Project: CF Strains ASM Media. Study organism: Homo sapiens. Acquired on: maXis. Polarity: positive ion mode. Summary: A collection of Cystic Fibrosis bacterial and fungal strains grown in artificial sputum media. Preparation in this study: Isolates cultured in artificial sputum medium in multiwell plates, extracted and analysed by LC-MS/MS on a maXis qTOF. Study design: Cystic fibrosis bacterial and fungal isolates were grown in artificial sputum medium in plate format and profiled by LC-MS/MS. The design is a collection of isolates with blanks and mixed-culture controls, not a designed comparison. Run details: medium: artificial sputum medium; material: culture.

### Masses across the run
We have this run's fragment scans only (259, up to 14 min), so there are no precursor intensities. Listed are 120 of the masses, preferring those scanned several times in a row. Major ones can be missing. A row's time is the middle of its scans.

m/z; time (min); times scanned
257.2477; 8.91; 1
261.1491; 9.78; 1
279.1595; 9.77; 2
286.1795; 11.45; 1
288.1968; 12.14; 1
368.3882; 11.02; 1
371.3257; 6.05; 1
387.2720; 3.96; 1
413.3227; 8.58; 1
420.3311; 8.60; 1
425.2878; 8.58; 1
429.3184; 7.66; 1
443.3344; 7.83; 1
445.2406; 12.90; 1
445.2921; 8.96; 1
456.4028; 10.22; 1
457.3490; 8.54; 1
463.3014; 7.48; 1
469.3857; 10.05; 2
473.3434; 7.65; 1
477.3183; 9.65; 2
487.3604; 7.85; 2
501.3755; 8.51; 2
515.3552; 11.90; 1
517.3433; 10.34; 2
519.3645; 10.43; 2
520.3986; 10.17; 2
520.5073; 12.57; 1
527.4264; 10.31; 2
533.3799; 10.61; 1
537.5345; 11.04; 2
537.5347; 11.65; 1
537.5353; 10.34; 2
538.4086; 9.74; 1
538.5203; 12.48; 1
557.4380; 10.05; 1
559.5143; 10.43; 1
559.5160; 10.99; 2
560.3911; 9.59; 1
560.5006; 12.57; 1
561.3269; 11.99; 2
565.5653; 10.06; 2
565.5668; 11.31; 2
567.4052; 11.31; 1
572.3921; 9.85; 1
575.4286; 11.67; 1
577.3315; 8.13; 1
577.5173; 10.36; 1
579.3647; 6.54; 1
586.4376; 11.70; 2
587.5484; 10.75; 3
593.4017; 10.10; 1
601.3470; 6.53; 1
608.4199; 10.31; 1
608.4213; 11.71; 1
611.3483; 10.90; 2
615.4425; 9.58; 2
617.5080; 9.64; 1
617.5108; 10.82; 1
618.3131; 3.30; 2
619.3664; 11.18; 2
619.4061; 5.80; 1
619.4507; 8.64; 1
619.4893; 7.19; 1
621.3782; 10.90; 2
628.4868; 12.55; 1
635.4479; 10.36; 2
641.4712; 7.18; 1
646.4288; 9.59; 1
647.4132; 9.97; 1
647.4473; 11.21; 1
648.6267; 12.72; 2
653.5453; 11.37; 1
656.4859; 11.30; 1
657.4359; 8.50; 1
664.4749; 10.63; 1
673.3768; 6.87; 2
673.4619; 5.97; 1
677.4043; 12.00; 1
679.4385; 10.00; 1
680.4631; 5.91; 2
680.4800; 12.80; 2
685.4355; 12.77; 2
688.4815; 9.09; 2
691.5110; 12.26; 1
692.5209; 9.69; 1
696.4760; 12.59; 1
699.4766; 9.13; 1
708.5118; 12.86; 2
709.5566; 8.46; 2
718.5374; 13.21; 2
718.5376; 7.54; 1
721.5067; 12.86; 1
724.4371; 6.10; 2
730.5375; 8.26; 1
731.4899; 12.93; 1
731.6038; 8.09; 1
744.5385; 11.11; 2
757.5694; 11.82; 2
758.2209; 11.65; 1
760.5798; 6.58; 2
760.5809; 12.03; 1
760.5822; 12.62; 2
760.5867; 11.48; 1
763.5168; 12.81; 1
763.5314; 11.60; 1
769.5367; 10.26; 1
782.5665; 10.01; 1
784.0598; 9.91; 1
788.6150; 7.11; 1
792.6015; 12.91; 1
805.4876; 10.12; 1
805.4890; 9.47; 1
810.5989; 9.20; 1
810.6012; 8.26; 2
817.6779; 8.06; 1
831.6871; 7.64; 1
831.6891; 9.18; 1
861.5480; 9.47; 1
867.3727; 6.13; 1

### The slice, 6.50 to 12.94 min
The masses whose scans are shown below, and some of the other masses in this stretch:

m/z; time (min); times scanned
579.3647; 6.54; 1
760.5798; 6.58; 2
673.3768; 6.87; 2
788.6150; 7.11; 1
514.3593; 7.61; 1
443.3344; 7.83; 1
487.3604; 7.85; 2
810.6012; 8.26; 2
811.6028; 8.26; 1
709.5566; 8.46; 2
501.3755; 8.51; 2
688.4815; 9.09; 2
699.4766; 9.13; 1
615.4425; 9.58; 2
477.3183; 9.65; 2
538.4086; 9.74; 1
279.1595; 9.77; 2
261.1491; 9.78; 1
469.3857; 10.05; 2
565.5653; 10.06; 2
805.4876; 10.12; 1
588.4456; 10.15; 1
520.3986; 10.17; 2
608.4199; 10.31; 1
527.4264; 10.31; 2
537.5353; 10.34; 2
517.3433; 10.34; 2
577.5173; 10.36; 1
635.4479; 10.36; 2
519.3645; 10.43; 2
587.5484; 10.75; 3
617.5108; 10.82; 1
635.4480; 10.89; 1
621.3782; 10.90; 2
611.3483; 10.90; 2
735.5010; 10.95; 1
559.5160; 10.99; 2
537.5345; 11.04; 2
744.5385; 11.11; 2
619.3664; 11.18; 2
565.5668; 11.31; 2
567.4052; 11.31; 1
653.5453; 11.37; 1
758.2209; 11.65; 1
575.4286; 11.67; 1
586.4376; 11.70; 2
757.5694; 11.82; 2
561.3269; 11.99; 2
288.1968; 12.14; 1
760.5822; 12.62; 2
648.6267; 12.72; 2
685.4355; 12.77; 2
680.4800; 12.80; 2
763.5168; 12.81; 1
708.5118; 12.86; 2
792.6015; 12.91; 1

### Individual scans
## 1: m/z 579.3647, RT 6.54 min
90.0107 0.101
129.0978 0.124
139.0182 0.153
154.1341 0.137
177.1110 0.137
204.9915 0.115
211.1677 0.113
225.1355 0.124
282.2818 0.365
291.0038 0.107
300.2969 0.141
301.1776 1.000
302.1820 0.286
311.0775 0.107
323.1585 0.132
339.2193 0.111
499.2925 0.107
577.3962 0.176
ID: The ion is C34H52NaO6+. A better scan would help confirm this.

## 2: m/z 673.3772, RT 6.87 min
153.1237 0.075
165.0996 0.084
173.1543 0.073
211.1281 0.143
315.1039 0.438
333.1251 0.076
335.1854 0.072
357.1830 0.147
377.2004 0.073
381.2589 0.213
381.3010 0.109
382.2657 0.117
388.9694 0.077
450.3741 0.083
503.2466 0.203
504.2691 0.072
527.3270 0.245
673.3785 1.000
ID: Ion formula probably C32H58NaO13+.

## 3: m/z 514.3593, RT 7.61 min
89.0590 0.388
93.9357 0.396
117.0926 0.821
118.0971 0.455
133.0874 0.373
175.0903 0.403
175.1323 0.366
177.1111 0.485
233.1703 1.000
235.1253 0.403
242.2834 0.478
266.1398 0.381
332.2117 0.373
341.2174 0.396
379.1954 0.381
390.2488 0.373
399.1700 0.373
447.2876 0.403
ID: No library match. Formula: undetermined. By mass alone: 118.0971 C4H12N3O+, 89.0590 C4H9O2+.

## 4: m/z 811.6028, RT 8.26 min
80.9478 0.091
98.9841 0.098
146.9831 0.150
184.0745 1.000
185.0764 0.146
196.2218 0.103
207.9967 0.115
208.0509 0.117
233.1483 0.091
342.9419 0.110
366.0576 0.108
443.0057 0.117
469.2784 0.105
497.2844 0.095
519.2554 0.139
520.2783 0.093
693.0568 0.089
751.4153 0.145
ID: Tentatively the lipid PC 38:4 (C46H84NO8P, [M+H]+). What was isolated is the M+1 isotope of that ion. Estimated probability 0.65.

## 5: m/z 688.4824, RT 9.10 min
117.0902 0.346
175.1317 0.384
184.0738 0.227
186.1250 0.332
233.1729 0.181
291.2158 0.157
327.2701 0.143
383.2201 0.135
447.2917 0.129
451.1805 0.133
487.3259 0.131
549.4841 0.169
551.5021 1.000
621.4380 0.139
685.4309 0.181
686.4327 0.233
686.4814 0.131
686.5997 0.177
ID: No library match. Tentative formulas, best first: C40H66NO8+ 0.08.

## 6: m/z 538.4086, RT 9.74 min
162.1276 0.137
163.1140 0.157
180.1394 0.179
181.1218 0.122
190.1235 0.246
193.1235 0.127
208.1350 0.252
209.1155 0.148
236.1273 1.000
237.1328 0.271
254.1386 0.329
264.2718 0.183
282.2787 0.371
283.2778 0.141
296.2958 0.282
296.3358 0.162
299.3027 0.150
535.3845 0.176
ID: Ion formula probably C31H56NO6+. Estimated probability 0.55.
Peak formulas, by exact mass: 162.1276: C11H16N+ | 180.1394: C11H18NO+ | 181.1218: C11H17O2+ | 190.1235: C12H16NO+ | 193.1235: C12H17O2+ | 208.1350: C12H18NO2+ | 209.1155: C12H17O3+ | 236.1273: C13H18NO3+ | 254.1386: C13H20NO4+ | 282.2787: C18H36NO+ | 296.2958: C19H38NO+
Candidates for C31H55NO6 [M+H]+, with the chance of each: Malyngamide E, CCCCCCCC(C)CC(CC=CCCC(=O)NC(COC)C(O)C1=CC(C)C(O)C(C)(C)C1=O)OC (9%) | CCCCCCCC(C)CC(CC=CCCC(=O)NCC(O)(COC)C1=CC(C)C(O)C(C)(C)C1=O)OC (4%) | none of these (87%)

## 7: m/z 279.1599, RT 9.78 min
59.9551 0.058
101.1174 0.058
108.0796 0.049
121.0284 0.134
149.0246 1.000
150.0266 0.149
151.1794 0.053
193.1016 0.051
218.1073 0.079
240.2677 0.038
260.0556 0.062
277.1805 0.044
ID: C16H23O4+; most likely C16H22O4 as [M+H]+. No structure assigned. Estimated probability 0.79. Likely class: Benzene and substituted derivatives. A better scan would help confirm this.
Peak formulas, by exact mass: 121.0284: C7H5O2+ | 149.0246: C8H5O3+ | 193.1016: C15H13+
Candidates for C16H22O4 [M+H]+, with the chance of each: Diisobutyl phthalate, CC(C)COC(=O)c1ccccc1C(=O)OCC(C)C (10%) | Dibutyl phthalate, CCCCOC(=O)c1ccccc1C(=O)OCCCC (6%) | Octyl hydrogen phthalate, CCCCCCCCOC(=O)c1ccccc1C(=O)O (5%) | none of these (79%)

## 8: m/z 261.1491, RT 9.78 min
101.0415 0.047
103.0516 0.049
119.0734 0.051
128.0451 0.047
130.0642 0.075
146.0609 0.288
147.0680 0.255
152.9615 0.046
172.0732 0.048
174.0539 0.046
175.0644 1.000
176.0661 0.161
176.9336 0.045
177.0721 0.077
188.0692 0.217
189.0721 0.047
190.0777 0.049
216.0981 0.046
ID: Ion formula probably C16H21O3+. Some main peaks are unassigned, so the spectrum may be mixed.

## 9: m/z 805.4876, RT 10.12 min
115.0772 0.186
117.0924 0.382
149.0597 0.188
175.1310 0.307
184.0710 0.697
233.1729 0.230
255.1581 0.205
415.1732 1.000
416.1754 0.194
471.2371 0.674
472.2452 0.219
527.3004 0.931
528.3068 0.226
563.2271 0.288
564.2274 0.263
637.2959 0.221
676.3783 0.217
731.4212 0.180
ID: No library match. Formula: undetermined. By mass alone: 117.0924 C6H13O2+.

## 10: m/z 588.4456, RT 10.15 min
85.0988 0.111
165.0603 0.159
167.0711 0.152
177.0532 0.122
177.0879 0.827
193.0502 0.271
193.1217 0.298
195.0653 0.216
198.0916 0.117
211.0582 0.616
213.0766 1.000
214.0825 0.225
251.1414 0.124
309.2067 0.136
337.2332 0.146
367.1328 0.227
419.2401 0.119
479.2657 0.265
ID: Ion formula probably C32H62NO8+. Another ion of the same compound would help confirm this.

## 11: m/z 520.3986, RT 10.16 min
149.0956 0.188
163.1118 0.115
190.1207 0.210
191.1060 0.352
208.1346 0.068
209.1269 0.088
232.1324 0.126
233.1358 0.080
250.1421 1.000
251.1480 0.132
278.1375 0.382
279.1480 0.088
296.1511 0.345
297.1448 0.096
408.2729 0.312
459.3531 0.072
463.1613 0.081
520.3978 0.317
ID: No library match. Tentative formulas, best first: C31H54NO5+ 0.55. Under C31H54NO5+: peaks explained: 408.2729 C23H38NO5+, 296.1511 C15H22NO5+, 278.1375 C15H20NO4+, 250.1421 C14H20NO3+, 232.1324 C14H18NO2+, 208.1346 C12H18NO2+, 191.1060 C12H15O2+, 163.1118 C11H15O+, 149.0956 C10H13O+.

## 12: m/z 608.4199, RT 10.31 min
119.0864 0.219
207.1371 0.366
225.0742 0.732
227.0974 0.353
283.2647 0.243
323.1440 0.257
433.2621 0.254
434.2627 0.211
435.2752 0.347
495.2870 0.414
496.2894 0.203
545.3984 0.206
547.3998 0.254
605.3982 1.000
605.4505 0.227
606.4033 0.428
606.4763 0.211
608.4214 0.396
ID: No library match. Formula: undetermined. By mass alone: 119.0864 C9H11+.

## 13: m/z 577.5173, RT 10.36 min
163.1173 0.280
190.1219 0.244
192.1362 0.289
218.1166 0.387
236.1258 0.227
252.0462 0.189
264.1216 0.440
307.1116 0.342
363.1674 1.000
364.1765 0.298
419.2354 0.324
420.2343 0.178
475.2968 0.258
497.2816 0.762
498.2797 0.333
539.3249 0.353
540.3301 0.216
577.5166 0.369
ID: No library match. Formula: undetermined.

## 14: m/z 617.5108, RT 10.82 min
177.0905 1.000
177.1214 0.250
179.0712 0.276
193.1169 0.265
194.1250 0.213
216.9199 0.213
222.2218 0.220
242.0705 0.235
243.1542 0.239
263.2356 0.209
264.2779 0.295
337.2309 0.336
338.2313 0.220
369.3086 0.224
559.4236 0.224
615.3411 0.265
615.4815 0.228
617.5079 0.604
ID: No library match. Tentative formulas, best first: C34H69N2O7+ 0.09.

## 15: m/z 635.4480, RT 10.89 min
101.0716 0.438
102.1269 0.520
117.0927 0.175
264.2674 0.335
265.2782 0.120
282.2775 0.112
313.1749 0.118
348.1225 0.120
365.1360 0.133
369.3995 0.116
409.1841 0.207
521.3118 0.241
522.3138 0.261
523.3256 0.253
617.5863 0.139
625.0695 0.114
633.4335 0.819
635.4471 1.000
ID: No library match. Formula: undetermined. By mass alone: 102.1269 C6H16N+, 101.0716 C4H9N2O+.

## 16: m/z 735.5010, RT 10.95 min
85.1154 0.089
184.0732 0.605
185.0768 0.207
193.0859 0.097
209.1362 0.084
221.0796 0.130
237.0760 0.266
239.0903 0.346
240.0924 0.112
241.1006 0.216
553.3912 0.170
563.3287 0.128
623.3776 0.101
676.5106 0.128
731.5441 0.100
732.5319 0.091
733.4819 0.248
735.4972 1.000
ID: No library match. Formula: undetermined.

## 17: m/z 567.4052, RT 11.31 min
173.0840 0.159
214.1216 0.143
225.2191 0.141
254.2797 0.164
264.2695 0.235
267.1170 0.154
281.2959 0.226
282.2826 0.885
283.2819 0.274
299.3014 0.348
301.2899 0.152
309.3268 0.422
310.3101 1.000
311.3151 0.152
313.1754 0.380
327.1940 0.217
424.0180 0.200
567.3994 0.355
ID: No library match. Formula: undetermined.

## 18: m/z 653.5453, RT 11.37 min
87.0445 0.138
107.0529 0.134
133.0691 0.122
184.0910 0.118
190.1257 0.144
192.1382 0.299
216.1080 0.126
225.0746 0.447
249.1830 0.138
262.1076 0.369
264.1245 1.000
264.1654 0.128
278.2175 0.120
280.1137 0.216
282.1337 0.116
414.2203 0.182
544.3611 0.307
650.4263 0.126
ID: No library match. Formula: undetermined. By mass alone: 87.0445 C4H7O2+.

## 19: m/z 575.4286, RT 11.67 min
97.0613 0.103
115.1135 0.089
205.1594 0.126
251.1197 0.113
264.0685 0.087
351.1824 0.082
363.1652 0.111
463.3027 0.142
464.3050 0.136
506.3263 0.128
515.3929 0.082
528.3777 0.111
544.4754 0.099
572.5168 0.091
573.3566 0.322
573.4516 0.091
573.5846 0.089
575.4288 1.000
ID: Ion formula probably C33H60NaO6+. A better scan would help confirm this.

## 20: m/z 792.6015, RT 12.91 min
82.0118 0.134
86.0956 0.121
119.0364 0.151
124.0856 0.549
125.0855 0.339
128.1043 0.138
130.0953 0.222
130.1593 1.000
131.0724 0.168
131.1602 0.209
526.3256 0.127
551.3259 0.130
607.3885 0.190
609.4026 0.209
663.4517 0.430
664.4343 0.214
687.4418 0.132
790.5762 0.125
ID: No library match. Formula: undetermined. By mass alone: 130.1593 C8H20N+, 86.0956 C5H12N+.

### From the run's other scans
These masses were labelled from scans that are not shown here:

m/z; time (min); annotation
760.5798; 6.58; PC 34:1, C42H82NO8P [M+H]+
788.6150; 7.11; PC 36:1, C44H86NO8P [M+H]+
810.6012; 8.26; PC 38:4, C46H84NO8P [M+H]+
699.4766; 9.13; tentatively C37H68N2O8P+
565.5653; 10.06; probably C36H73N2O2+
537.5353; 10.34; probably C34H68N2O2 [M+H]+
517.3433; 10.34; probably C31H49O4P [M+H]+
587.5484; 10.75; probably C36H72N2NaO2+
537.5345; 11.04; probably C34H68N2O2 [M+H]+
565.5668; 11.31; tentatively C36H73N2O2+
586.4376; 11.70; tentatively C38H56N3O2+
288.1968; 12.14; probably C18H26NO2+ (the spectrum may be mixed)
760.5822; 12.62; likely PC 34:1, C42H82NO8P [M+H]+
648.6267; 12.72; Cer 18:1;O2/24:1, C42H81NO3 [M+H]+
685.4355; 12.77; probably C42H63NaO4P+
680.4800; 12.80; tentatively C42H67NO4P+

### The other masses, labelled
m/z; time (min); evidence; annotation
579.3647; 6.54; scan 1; probably C34H52NaO6+
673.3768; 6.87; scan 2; tentatively C32H58NaO13+
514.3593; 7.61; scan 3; no label
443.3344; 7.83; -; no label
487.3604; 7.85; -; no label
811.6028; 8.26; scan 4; perhaps an isotope peak of C46H85NO8P+
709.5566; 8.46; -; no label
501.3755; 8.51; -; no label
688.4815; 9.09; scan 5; no label
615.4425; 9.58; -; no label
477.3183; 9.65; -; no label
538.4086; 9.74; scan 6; tentatively C31H56NO6+
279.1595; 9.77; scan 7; probably C16H22O4 [M+H]+
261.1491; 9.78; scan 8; tentatively C16H21O3+ (the spectrum may be mixed)
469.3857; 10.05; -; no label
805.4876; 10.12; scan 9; no label
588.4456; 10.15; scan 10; tentatively C32H62NO8+
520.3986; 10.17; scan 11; no label
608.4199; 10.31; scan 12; no label
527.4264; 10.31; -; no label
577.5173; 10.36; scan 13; no label
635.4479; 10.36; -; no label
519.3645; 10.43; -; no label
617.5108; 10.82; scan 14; no label
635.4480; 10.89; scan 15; no label
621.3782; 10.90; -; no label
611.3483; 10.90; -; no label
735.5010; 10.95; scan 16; no label
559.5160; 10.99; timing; probably [M+Na]+ of the molecule that gives 537.5345 (C34H68N2O2)
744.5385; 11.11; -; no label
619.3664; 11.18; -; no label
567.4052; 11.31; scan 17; no label
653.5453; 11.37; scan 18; no label
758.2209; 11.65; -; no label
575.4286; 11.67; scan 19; tentatively C33H60NaO6+
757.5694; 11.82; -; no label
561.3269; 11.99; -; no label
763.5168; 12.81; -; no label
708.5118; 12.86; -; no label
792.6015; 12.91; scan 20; no label

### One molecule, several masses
- At 11.04 min, 2 masses probably come from one molecule, C34H68N2O2: 537.5345 [M+H]+ and 559.5160 [M+Na]+.